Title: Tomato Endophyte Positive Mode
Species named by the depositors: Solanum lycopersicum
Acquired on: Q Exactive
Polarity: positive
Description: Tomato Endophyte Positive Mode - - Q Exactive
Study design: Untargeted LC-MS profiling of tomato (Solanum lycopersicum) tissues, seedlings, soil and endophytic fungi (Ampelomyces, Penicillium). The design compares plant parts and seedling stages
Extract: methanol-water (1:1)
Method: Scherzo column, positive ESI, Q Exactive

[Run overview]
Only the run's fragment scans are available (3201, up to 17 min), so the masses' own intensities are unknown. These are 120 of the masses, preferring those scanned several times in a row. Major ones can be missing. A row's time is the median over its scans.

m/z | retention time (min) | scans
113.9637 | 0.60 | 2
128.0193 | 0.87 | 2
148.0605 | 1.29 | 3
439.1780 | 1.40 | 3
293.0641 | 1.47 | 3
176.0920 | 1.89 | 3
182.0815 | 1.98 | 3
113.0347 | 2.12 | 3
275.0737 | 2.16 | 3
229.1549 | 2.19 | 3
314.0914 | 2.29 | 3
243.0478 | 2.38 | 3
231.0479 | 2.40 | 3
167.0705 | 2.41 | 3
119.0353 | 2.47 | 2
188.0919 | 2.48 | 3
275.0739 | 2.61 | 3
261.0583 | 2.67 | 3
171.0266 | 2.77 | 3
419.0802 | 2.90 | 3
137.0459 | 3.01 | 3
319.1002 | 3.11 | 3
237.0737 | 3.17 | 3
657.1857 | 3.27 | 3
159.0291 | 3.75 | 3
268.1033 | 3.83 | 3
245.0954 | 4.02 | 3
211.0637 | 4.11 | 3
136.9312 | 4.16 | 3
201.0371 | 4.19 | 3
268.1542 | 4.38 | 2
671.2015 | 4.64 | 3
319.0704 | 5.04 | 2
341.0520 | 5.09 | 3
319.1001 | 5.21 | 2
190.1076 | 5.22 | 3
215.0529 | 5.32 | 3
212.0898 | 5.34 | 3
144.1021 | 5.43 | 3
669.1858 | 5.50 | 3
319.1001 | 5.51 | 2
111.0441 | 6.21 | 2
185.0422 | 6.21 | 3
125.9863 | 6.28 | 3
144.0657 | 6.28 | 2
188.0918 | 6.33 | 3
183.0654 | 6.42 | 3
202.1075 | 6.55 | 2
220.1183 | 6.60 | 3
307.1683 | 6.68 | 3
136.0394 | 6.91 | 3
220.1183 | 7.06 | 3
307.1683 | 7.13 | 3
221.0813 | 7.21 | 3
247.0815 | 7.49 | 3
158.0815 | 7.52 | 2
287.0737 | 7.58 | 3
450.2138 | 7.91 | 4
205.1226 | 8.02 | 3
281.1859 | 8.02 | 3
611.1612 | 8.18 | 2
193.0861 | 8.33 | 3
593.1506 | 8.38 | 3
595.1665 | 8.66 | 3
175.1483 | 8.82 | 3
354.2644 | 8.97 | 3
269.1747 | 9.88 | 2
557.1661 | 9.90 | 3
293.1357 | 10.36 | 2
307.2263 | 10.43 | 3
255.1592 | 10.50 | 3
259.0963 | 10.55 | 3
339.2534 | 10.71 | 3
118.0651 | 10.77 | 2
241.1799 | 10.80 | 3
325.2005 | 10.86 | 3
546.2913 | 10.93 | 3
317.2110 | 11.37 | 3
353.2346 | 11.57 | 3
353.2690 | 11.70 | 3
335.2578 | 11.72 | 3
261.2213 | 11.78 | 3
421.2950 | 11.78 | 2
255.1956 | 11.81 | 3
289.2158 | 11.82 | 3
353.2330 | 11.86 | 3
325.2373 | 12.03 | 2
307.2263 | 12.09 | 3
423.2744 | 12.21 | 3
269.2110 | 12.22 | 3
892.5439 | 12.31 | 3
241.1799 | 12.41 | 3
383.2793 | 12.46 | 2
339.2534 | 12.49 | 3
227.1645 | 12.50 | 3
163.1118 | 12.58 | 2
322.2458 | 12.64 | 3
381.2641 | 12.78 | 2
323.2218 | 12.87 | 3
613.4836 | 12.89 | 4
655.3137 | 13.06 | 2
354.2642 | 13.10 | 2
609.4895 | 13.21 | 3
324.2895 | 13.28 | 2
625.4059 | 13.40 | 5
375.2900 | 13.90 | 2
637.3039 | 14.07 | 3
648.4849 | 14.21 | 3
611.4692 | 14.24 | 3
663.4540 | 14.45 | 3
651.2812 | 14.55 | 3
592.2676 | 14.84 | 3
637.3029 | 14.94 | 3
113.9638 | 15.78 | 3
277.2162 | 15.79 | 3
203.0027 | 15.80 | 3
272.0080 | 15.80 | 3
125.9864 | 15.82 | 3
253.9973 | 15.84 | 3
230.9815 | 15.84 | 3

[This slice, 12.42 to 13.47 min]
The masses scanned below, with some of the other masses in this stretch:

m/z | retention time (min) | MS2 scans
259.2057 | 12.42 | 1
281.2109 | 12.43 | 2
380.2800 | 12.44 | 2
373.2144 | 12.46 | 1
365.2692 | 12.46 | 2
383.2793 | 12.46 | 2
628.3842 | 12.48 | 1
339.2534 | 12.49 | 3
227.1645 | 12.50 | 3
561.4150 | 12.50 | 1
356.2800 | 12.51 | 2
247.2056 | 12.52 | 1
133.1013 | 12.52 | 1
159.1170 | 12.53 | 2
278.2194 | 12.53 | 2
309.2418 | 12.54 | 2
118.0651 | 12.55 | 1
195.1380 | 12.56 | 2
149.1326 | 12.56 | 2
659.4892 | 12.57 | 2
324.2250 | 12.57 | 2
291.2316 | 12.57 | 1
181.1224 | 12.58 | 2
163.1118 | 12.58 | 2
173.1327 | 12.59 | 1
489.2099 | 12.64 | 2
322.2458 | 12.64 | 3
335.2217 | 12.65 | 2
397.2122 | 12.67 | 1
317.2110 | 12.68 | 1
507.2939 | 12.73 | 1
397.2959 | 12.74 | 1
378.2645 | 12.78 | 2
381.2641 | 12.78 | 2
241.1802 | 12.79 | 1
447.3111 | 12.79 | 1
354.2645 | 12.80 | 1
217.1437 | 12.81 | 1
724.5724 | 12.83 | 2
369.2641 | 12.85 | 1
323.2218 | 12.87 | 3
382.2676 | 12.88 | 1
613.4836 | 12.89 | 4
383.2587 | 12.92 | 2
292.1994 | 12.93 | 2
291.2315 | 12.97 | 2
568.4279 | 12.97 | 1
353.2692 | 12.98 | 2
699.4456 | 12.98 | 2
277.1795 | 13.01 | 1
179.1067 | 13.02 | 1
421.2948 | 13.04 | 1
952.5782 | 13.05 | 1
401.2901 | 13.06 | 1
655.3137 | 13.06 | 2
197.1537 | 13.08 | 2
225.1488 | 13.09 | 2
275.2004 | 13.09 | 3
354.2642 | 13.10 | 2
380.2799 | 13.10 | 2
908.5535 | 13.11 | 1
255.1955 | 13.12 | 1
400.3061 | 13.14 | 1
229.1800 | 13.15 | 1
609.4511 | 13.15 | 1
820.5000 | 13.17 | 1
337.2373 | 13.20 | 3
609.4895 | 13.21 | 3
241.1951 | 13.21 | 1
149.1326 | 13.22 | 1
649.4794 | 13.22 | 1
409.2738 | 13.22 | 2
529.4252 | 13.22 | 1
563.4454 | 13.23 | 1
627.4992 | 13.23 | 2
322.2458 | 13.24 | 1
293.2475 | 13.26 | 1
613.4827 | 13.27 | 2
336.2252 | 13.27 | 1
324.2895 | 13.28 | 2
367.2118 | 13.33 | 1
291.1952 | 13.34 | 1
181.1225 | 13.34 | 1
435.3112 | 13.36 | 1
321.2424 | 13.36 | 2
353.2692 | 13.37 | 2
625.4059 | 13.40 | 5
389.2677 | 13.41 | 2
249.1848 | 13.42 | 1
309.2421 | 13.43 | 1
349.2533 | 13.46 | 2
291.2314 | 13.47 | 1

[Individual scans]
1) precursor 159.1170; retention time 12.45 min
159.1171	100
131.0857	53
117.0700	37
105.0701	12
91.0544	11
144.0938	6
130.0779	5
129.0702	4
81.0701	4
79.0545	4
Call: Composition C12H15+; not identified further. Confidence 1.00.
Fragment ions: 79.0545 = C6H7+ loss of C6H8; 81.0701 = C6H9+ loss of C6H6; 91.0544 = C7H7+ loss of C5H8; 105.0701 = C8H9+ loss of C4H6; 117.0700 = C9H9+ loss of C3H6; 129.0702 = C10H9+ loss of C2H6; 131.0857 = C10H11+ loss of C2H4; 144.0938 = C11H12+•; 159.1171 = C12H15+ (precursor)

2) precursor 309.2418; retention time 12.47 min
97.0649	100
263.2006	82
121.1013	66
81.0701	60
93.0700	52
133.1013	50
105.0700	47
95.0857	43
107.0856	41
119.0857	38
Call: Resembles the [M+H]+ spectrum of Androsterone (CC12CCC3C(CCC4CC(O)CCC43C)C1CCC2=O, m/z 291.2319); the precursor differs by +H2O. That gives C19H33O3+. Treat the relationship as a lead only.
Fragment ions: 81.0701 = C6H9+; 93.0700 = C7H9+; 95.0857 = C7H11+; 97.0649 = C6H9O+; 105.0700 = C8H9+; 107.0856 = C8H11+; 119.0857 = C9H11+; 133.1013 = C10H13+

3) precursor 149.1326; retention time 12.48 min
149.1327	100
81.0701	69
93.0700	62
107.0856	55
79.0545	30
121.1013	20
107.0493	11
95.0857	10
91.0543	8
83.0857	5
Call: Composition C11H17+; not identified further. Confidence 1.00.
Fragment ions: 79.0545 = C6H7+ loss of C5H10; 81.0701 = C6H9+ loss of C5H8; 83.0857 = C6H11+ loss of C5H6; 91.0543 = C7H7+ loss of C4H10; 93.0700 = C7H9+ loss of C4H8; 95.0857 = C7H11+ loss of C4H6; 107.0856 = C8H11+ loss of C3H6; 149.1327 = C11H17+ (precursor)

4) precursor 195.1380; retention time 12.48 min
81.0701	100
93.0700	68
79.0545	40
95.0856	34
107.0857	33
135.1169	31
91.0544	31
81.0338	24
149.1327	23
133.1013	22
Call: Composition C12H19O2+; not identified further. Confidence 1.00.
Fragment ions: 79.0545 = C6H7+; 81.0338 = C5H5O+; 81.0701 = C6H9+; 91.0544 = C7H7+; 93.0700 = C7H9+; 95.0856 = C7H11+; 107.0857 = C8H11+ loss of C4H8O2; 133.1013 = C10H13+ loss of C2H6O2; 135.1169 = C10H15+ loss of C2H4O2; 149.1327 = C11H17+ loss of CH2O2

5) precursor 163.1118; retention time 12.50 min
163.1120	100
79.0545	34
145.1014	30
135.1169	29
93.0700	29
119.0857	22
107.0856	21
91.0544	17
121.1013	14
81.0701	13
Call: Level 3: related to the [M+H-H2O]+ ion of 3-(2-methylpropyl)-3a,4,5,6-tetrahydro-2-benzofuran-1(3h)-one, CC(C)CC1OC(=O)C2=CCCCC21, with -CH2 (-14.0157 Da). That gives C11H15O+. The link is tentative.
Fragment ions: 79.0545 = C6H7+ loss of C5H8O; 81.0701 = C6H9+ loss of C5H6O; 91.0544 = C7H7+ loss of C4H8O; 93.0700 = C7H9+ loss of C4H6O; 107.0856 = C8H11+ loss of C3H4O; 119.0857 = C9H11+ loss of C2H4O; 135.1169 = C10H15+ loss of CO; 145.1014 = C11H13+ loss of H2O; 163.1120 = C11H15O+ (precursor)

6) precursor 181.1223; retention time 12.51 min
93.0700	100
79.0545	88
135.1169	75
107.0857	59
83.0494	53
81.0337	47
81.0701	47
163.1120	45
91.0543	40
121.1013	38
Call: Composition C11H17O2+; not identified further. Possibly formed in the source. Confidence 1.00.
Fragment ions: 79.0545 = C6H7+; 81.0337 = C5H5O+; 81.0701 = C6H9+; 83.0494 = C5H7O+ loss of C6H10O; 91.0543 = C7H7+ loss of C4H10O2; 93.0700 = C7H9+ loss of C4H8O2; 107.0857 = C8H11+ loss of C3H6O2; 135.1169 = C10H15+ loss of CH2O2; 163.1120 = C11H15O+ loss of H2O

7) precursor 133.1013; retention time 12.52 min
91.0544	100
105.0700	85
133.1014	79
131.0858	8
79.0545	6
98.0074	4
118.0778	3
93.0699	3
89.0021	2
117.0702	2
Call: Composition C10H13+; not identified further. Confidence 1.00.
Fragment ions: 79.0545 = C6H7+ loss of C4H6; 91.0544 = C7H7+ loss of C3H6; 105.0700 = C8H9+ loss of C2H4; 133.1014 = C10H13+ (precursor)

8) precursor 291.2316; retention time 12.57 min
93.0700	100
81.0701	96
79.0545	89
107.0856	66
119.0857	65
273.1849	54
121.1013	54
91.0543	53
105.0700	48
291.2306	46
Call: Composition C19H31O2+; not identified further. Confidence 1.00.
Fragment ions: 79.0545 = C6H7+; 81.0701 = C6H9+; 91.0543 = C7H7+; 93.0700 = C7H9+; 105.0700 = C8H9+; 107.0856 = C8H11+; 119.0857 = C9H11+; 291.2306 = C19H31O2+ (precursor)

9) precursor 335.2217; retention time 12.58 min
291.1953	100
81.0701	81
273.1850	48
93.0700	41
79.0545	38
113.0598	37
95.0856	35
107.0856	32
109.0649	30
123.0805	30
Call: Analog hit: FA 18:3;O2 | [M+H-H2O]+ | delta +42.0106 | +C2H2O. That gives C20H31O4+. Treat the relationship as a lead only.
Fragment ions: 79.0545 = C6H7+; 81.0701 = C6H9+; 93.0700 = C7H9+; 95.0856 = C7H11+; 107.0856 = C8H11+; 109.0649 = C7H9O+; 113.0598 = C6H9O2+; 123.0805 = C8H11O+

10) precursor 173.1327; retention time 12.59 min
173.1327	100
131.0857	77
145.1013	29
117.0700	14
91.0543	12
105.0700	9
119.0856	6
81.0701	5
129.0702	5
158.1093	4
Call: Composition C13H17+; not identified further. Confidence 0.99.
Fragment ions: 81.0701 = C6H9+ loss of C7H8; 91.0543 = C7H7+ loss of C6H10; 105.0700 = C8H9+ loss of C5H8; 117.0700 = C9H9+ loss of C4H8; 119.0856 = C9H11+ loss of C4H6; 129.0702 = C10H9+ loss of C3H8; 131.0857 = C10H11+ loss of C3H6; 145.1013 = C11H13+ loss of C2H4; 173.1327 = C13H17+ (precursor)

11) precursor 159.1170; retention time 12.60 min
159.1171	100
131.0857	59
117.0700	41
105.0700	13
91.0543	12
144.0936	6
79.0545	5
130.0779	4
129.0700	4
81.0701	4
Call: Composition C12H15+; not identified further. Confidence 1.00.
Fragment ions: 79.0545 = C6H7+ loss of C6H8; 81.0701 = C6H9+ loss of C6H6; 91.0543 = C7H7+ loss of C5H8; 105.0700 = C8H9+ loss of C4H6; 117.0700 = C9H9+ loss of C3H6; 129.0700 = C10H9+ loss of C2H6; 131.0857 = C10H11+ loss of C2H4; 159.1171 = C12H15+ (precursor)

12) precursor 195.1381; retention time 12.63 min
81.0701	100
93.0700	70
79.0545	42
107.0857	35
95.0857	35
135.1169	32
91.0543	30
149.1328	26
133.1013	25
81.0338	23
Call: Composition C12H19O2+; not identified further. Confidence 1.00.
Fragment ions: 79.0545 = C6H7+; 81.0338 = C5H5O+; 81.0701 = C6H9+; 91.0543 = C7H7+; 93.0700 = C7H9+; 95.0857 = C7H11+; 107.0857 = C8H11+ loss of C4H8O2; 133.1013 = C10H13+ loss of C2H6O2; 135.1169 = C10H15+ loss of C2H4O2; 149.1328 = C11H17+ loss of CH2O2

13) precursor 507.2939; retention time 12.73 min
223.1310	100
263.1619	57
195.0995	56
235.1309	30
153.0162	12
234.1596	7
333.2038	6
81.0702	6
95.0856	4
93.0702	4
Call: Small ions: 81.0702 C6H9+. Ranked ion formulas (unconfirmed): C26H44NaO8+, score 0.16. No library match.

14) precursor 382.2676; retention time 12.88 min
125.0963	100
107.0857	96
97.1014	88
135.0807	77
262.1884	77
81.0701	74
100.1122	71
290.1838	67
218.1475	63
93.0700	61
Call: Small ions: 135.0807 C9H11O+, 125.0963 C8H13O+, 107.0857 C8H11+, 100.1122 C6H14N+, 97.1014 C7H13+, 93.0700 C7H9+, 81.0701 C6H9+. No formula scored well. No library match.

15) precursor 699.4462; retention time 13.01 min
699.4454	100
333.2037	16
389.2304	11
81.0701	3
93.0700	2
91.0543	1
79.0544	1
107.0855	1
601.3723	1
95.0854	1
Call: Ion formula probably C39H64NaO9+. Confidence 0.51.
Fragment ions: 79.0544 = C6H7+; 81.0701 = C6H9+; 91.0543 = C7H7+; 93.0700 = C7H9+; 95.0854 = C7H11+; 107.0855 = C8H11+; 333.2037 = C18H30NaO4+; 389.2304 = C21H34NaO5+; 699.4454 = C39H64NaO9+ (precursor)

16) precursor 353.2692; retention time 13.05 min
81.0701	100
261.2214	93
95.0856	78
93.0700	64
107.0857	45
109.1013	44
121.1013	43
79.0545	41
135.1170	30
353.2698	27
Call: A weak lead: MG 18:3, C21H36O4, [M+H]+. Confidence 0.57.
Fragment ions: 79.0545 = C6H7+; 81.0701 = C6H9+; 93.0700 = C7H9+; 95.0856 = C7H11+; 107.0857 = C8H11+; 109.1013 = C8H13+; 135.1170 = C10H15+; 261.2214 = C18H29O+ loss of C3H8O3; 353.2698 = C21H37O4+ (precursor)

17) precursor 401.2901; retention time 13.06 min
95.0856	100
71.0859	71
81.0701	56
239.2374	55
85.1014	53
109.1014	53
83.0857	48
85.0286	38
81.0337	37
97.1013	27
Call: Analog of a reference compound (CCCCCCCCCCCCCCCC(=O)OCC(O)c1oc(O)c(O)c1O); mass difference -13.9793, +H2 -O. Formula C22H40O6, [M+H]+. The scaffold is a hypothesis.
Fragment ions: 71.0859 = C5H11+; 81.0337 = C5H5O+; 81.0701 = C6H9+; 83.0857 = C6H11+; 85.0286 = C4H5O2+; 85.1014 = C6H13+; 95.0856 = C7H11+; 97.1013 = C7H13+; 109.1014 = C8H13+; 239.2374 = C16H31O+

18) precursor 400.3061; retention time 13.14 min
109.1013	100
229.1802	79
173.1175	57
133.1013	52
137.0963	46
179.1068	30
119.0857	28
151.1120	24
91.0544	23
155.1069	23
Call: Ranked ion formulas (unconfirmed): C22H42NO5+, score 0.88. Under C22H42NO5+: assigned product ions: 229.1802 C13H25O3+, 179.1068 C11H15O2+, 173.1175 C9H17O3+, 155.1069 C9H15O2+, 151.1120 C10H15O+, 137.0963 C9H13O+, 133.1013 C10H13+, 119.0857 C9H11+, 109.1013 C8H13+, 91.0544 C7H7+. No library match.

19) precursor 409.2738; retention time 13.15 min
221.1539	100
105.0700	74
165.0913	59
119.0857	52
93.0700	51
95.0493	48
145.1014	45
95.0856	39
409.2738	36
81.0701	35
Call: C27H37O3+; most likely C27H36O3 as [M+H]+. No structure assigned. Confidence 0.82. Likely class: Prenol lipids.
Candidates for C27H36O3 [M+H]+, with the chance of each: 0.23 Apo-10'-violaxanthal, CC(C=CC=O)=CC=CC=C(C)C=CC=C(C)C=CC12OC1(C)CC(O)CC2(C)C; 0.05 CC(C=CC=O)=CC=CC=C(C)C=CC=C(C)C1C=C2C(C)(C)CC(O)CC2(C)O1 (in silico); 0.03 CC(=O)CCCC(C)(C)C(=O)C=CC(C)=CC=CC(C)=CC=CC=C(C)C=CC=O; 0.69 none of these
Fragment ions: 81.0701 = C6H9+; 93.0700 = C7H9+; 95.0493 = C6H7O+; 95.0856 = C7H11+; 105.0700 = C8H9+; 119.0857 = C9H11+; 145.1014 = C11H13+; 165.0913 = C10H13O2+; 221.1539 = C14H21O2+; 409.2738 = C27H37O3+ (precursor)

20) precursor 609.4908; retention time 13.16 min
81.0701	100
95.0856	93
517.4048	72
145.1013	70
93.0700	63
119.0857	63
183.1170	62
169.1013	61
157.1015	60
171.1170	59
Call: Ion formula probably C40H65O4+. This scan alone may not settle the call. Confidence 0.68.
Fragment ions: 81.0701 = C6H9+; 93.0700 = C7H9+; 95.0856 = C7H11+; 119.0857 = C9H11+; 145.1013 = C11H13+; 157.1015 = C12H13+; 169.1013 = C13H13+; 171.1170 = C13H15+; 183.1170 = C14H15+

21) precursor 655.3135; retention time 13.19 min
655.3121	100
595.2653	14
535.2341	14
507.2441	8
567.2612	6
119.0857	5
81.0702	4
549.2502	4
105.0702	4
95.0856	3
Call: Small ions: 119.0857 C9H11+, 105.0702 C8H9+, 95.0856 C7H11+, 81.0702 C6H9+. No formula scored well. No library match.

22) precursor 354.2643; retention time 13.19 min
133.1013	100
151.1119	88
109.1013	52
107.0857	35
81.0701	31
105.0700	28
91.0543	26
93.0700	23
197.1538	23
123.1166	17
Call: Composition C20H36NO4+; not identified further. Confidence 1.00.
Fragment ions: 81.0701 = C6H9+; 91.0543 = C7H7+; 93.0700 = C7H9+; 105.0700 = C8H9+; 107.0857 = C8H11+; 109.1013 = C8H13+; 123.1166 = C9H15+; 133.1013 = C10H13+; 151.1119 = C10H15O+; 197.1538 = C12H21O2+

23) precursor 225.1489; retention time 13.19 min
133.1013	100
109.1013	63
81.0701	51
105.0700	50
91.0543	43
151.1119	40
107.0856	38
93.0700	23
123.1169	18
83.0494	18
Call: C13H21O3+; most likely C13H20O3 as [M+H]+. No structure assigned. Confidence 0.86.
Fragment ions: 81.0701 = C6H9+; 83.0494 = C5H7O+; 91.0543 = C7H7+; 93.0700 = C7H9+; 105.0700 = C8H9+; 107.0856 = C8H11+; 109.1013 = C8H13+; 123.1169 = C9H15+; 133.1013 = C10H13+ loss of C3H8O3; 151.1119 = C10H15O+ loss of C3H6O2

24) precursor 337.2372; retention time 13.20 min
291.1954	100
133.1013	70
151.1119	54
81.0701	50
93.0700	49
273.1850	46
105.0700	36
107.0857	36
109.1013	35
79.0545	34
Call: Composition C20H33O4+; not identified further. Confidence 1.00.
Fragment ions: 79.0545 = C6H7+; 81.0701 = C6H9+; 93.0700 = C7H9+; 105.0700 = C8H9+; 107.0857 = C8H11+; 109.1013 = C8H13+; 133.1013 = C10H13+; 151.1119 = C10H15O+; 273.1850 = C18H25O2+; 291.1954 = C18H27O3+ loss of C2H6O

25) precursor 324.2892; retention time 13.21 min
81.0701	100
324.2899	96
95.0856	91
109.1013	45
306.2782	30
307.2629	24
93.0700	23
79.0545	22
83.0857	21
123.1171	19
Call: C20H38NO2+; most likely C20H37NO2 as [M+H]+. No structure assigned. Confidence 0.97.
Fragment ions: 79.0545 = C6H7+; 81.0701 = C6H9+; 83.0857 = C6H11+; 93.0700 = C7H9+; 95.0856 = C7H11+; 109.1013 = C8H13+; 123.1171 = C9H15+; 306.2782 = C20H36NO+ loss of H2O; 307.2629 = C20H35O2+ loss of NH3; 324.2899 = C20H38NO2+ (precursor)

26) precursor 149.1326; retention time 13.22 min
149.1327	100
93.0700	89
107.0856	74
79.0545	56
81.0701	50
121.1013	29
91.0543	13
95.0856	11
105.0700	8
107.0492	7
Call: Composition C11H17+; not identified further. Confidence 1.00.
Fragment ions: 79.0545 = C6H7+ loss of C5H10; 81.0701 = C6H9+ loss of C5H8; 91.0543 = C7H7+ loss of C4H10; 93.0700 = C7H9+ loss of C4H8; 95.0856 = C7H11+ loss of C4H6; 105.0700 = C8H9+ loss of C3H8; 107.0856 = C8H11+ loss of C3H6; 149.1327 = C11H17+ (precursor)

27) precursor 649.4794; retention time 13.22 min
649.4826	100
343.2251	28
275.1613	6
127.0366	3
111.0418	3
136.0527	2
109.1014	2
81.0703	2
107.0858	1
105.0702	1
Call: Ion formula probably C40H66NaO5+. Confidence 0.65.
Fragment ions: 81.0703 = C6H9+; 105.0702 = C8H9+; 107.0858 = C8H11+; 109.1014 = C8H13+; 111.0418 = C4H8NaO2+; 127.0366 = C4H8NaO3+; 275.1613 = C15H24NaO3+; 343.2251 = C20H32NaO3+; 649.4826 = C40H66NaO5+ (precursor)

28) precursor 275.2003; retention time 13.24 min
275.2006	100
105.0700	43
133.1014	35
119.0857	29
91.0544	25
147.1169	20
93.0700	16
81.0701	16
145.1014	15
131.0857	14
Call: Composition C18H27O2+; not identified further. Confidence 1.00.
Fragment ions: 81.0701 = C6H9+; 91.0544 = C7H7+; 93.0700 = C7H9+; 105.0700 = C8H9+; 119.0857 = C9H11+; 131.0857 = C10H11+; 133.1014 = C10H13+; 145.1014 = C11H13+; 147.1169 = C11H15+; 275.2006 = C18H27O2+ (precursor)

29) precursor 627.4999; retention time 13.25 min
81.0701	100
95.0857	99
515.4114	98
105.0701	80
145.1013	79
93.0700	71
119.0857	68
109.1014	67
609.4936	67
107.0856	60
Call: Ion formula probably C40H67O5+.
Fragment ions: 81.0701 = C6H9+; 93.0700 = C7H9+; 95.0857 = C7H11+; 105.0701 = C8H9+; 107.0856 = C8H11+; 109.1014 = C8H13+; 119.0857 = C9H11+; 145.1013 = C11H13+; 515.4114 = C33H55O4+

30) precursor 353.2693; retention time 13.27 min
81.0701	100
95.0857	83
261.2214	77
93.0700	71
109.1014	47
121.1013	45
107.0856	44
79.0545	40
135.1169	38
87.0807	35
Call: A weak lead: MG 18:3, C21H36O4, [M+H]+. Confidence 0.55.
Fragment ions: 79.0545 = C6H7+; 81.0701 = C6H9+; 87.0807 = C5H11O+; 93.0700 = C7H9+; 95.0857 = C7H11+; 107.0856 = C8H11+; 109.1014 = C8H13+; 135.1169 = C10H15+; 261.2214 = C18H29O+ loss of C3H8O3

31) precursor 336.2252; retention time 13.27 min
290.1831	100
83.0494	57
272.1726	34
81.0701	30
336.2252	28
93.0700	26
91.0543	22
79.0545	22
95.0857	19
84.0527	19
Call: Ion formula probably C20H31O4+. The selected precursor is its M+1 isotope peak. Confidence 0.85.

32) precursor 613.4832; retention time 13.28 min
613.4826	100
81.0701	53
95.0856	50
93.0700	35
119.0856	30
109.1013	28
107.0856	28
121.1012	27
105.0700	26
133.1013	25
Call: C39H65O5+; most likely C39H64O5 as [M+H]+. No structure assigned. Confidence 0.94. Likely class: Glycerolipids.
Fragment ions: 81.0701 = C6H9+; 93.0700 = C7H9+; 95.0856 = C7H11+; 105.0700 = C8H9+; 107.0856 = C8H11+; 109.1013 = C8H13+; 119.0856 = C9H11+; 133.1013 = C10H13+; 613.4826 = C39H65O5+ (precursor)

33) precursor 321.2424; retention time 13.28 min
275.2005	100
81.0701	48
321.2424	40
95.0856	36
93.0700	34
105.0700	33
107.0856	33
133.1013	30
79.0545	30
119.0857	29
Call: Composition C20H33O3+; not identified further. Confidence 1.00.
Fragment ions: 79.0545 = C6H7+; 81.0701 = C6H9+; 93.0700 = C7H9+; 95.0856 = C7H11+; 105.0700 = C8H9+; 107.0856 = C8H11+; 119.0857 = C9H11+; 133.1013 = C10H13+; 275.2005 = C18H27O2+ loss of C2H6O; 321.2424 = C20H33O3+ (precursor)

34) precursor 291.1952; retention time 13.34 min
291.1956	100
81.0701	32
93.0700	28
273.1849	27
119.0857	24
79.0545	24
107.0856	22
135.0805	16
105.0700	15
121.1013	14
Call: Composition C18H27O3+; not identified further. Confidence 1.00.
Fragment ions: 79.0545 = C6H7+; 81.0701 = C6H9+; 93.0700 = C7H9+; 105.0700 = C8H9+; 107.0856 = C8H11+; 119.0857 = C9H11+; 135.0805 = C9H11O+; 273.1849 = C18H25O2+ loss of H2O; 291.1956 = C18H27O3+ (precursor)

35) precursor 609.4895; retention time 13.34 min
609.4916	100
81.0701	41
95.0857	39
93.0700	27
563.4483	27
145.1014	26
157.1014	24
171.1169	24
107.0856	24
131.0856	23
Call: Ion formula probably C40H65O4+. This scan alone may not settle the call. Confidence 0.63.
Fragment ions: 81.0701 = C6H9+; 93.0700 = C7H9+; 95.0857 = C7H11+; 107.0856 = C8H11+; 131.0856 = C10H11+; 145.1014 = C11H13+; 157.1014 = C12H13+; 171.1169 = C13H15+; 563.4483 = C38H59O3+ loss of C2H6O; 609.4916 = C40H65O4+ (precursor)

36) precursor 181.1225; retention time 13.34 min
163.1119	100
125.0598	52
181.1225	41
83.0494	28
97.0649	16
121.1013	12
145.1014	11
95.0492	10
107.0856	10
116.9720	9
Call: C11H17O2+; most likely C11H16O2 as [M+H]+. No structure assigned. Confidence 0.95.
Candidates for C11H16O2 [M+H]+, with the chance of each: 0.10 3-methyl-1-(7-oxabicyclo[2.2.1]heptan-2-yl)but-2-en-1-one, CC(C)=CC(=O)C1CC2CCC1O2; 0.06 2,2-dimethyl-5,6,7,8-tetrahydro-3H-chromen-4-one, CC1(C)CC(=O)C2=C(CCCC2)O1; 0.03 CC(C)=CC(=O)CC1CCCC1=O (in silico); 0.81 none of these
Fragment ions: 83.0494 = C5H7O+ loss of C6H10O; 95.0492 = C6H7O+ loss of C5H10O; 97.0649 = C6H9O+ loss of C5H8O; 107.0856 = C8H11+ loss of C3H6O2; 125.0598 = C7H9O2+ loss of C4H8; 145.1014 = C11H13+ loss of 2 H2O; 163.1119 = C11H15O+ loss of H2O; 181.1225 = C11H17O2+ (precursor)

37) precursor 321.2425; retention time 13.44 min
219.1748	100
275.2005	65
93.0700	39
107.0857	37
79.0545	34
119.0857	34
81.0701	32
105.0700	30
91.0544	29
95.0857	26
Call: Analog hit: FA 18:2;O3 | [M+H-2H2O]+ | delta +28.0313 | +C2H4. Ion formula C20H33O3+. Most simply C2H4 more (chain two carbons longer, or two methyls), position undetermined. Treat the relationship as a lead only.
Fragment ions: 79.0545 = C6H7+; 81.0701 = C6H9+; 91.0544 = C7H7+; 93.0700 = C7H9+; 95.0857 = C7H11+; 105.0700 = C8H9+; 107.0857 = C8H11+; 119.0857 = C9H11+; 275.2005 = C18H27O2+ loss of C2H6O

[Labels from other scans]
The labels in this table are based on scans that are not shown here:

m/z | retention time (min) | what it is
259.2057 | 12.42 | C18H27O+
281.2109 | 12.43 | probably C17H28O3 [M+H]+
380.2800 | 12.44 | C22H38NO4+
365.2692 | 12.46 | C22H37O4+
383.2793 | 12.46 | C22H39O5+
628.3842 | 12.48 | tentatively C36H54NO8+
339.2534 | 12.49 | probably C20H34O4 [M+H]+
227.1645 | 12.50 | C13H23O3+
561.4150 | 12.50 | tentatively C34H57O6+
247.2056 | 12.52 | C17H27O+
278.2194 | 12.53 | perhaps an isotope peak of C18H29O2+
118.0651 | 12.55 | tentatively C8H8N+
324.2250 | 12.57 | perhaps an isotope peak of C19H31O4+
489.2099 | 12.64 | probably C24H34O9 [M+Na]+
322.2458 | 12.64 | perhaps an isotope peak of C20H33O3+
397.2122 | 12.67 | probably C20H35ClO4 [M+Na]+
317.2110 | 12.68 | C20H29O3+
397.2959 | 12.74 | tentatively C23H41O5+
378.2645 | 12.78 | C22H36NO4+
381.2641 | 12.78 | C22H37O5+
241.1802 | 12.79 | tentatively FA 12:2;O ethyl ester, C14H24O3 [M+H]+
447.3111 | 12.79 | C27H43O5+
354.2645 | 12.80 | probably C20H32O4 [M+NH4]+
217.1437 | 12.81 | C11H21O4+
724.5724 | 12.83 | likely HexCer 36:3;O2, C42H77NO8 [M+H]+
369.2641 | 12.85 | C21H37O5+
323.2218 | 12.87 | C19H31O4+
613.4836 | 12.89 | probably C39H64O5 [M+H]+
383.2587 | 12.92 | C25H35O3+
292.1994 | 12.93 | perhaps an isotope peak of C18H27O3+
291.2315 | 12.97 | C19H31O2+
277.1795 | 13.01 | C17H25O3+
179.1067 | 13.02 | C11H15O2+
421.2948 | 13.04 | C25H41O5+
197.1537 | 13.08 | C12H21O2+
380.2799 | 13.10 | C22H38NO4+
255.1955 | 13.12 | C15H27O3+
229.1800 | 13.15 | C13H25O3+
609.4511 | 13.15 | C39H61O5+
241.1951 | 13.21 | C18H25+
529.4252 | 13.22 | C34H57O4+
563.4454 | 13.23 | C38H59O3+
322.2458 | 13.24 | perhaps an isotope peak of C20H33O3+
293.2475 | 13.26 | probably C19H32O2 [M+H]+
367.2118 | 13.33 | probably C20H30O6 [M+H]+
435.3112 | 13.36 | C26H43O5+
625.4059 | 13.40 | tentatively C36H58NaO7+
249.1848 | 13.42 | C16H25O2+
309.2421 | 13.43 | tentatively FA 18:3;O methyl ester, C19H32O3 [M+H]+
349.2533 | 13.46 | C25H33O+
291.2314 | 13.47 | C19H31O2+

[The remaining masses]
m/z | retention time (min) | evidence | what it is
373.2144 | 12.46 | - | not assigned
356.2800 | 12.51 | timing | probably [M+NH4]+ of the molecule that gives 339.2534 (C20H34O4)
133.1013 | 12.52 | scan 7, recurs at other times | C10H13+ (perhaps background, or a peak's tail)
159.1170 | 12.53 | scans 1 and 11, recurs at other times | C12H15+ (perhaps background, or a peak's tail)
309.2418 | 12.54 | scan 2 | C19H33O3+
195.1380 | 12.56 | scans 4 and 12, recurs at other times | C12H19O2+ (perhaps background, or a peak's tail)
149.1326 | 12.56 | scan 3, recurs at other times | C11H17+ (perhaps background, or a peak's tail)
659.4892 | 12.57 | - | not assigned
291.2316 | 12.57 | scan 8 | C19H31O2+
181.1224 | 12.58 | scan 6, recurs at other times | C11H17O2+ (perhaps background, or a peak's tail)
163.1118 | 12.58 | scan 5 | C11H15O+
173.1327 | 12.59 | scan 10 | C13H17+
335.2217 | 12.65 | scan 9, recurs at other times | C20H31O4+ (perhaps background, or a peak's tail)
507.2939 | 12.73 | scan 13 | not assigned
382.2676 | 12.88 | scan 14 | not assigned
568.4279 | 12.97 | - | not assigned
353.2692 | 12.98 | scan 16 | tentatively MG 18:3, C21H36O4 [M+H]+
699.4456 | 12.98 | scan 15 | tentatively C39H64NaO9+
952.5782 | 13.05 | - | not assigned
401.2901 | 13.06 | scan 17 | probably C22H40O6 [M+H]+
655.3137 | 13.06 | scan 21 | not assigned
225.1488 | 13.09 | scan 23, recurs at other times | probably C13H20O3 [M+H]+ (perhaps background, or a peak's tail)
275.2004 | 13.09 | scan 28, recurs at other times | C18H27O2+ (perhaps background, or a peak's tail)
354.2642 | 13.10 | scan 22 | C20H36NO4+
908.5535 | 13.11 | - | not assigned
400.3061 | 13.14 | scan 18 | not assigned
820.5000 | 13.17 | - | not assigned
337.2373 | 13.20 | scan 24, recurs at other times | C20H33O4+ (perhaps background, or a peak's tail)
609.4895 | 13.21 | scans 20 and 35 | tentatively C40H65O4+
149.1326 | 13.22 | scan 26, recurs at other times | C11H17+ (perhaps background, or a peak's tail)
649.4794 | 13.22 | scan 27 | tentatively C40H66NaO5+
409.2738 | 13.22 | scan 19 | probably C27H36O3 [M+H]+
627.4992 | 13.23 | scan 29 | tentatively C40H67O5+
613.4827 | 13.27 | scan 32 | probably C39H64O5 [M+H]+
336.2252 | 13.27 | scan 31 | perhaps an isotope peak of C20H31O4+
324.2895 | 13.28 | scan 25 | probably C20H37NO2 [M+H]+
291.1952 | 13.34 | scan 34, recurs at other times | C18H27O3+ (perhaps background, or a peak's tail)
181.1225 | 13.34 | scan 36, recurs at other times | probably C11H16O2 [M+H]+ (perhaps background, or a peak's tail)
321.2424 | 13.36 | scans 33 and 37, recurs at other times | C20H33O3+ (perhaps background, or a peak's tail)
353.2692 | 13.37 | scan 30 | tentatively MG 18:3, C21H36O4 [M+H]+
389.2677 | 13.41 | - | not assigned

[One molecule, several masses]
- At 12.49 min, 2 masses probably come from one molecule, C20H34O4: 339.2534 [M+H]+ and 356.2800 [M+NH4]+.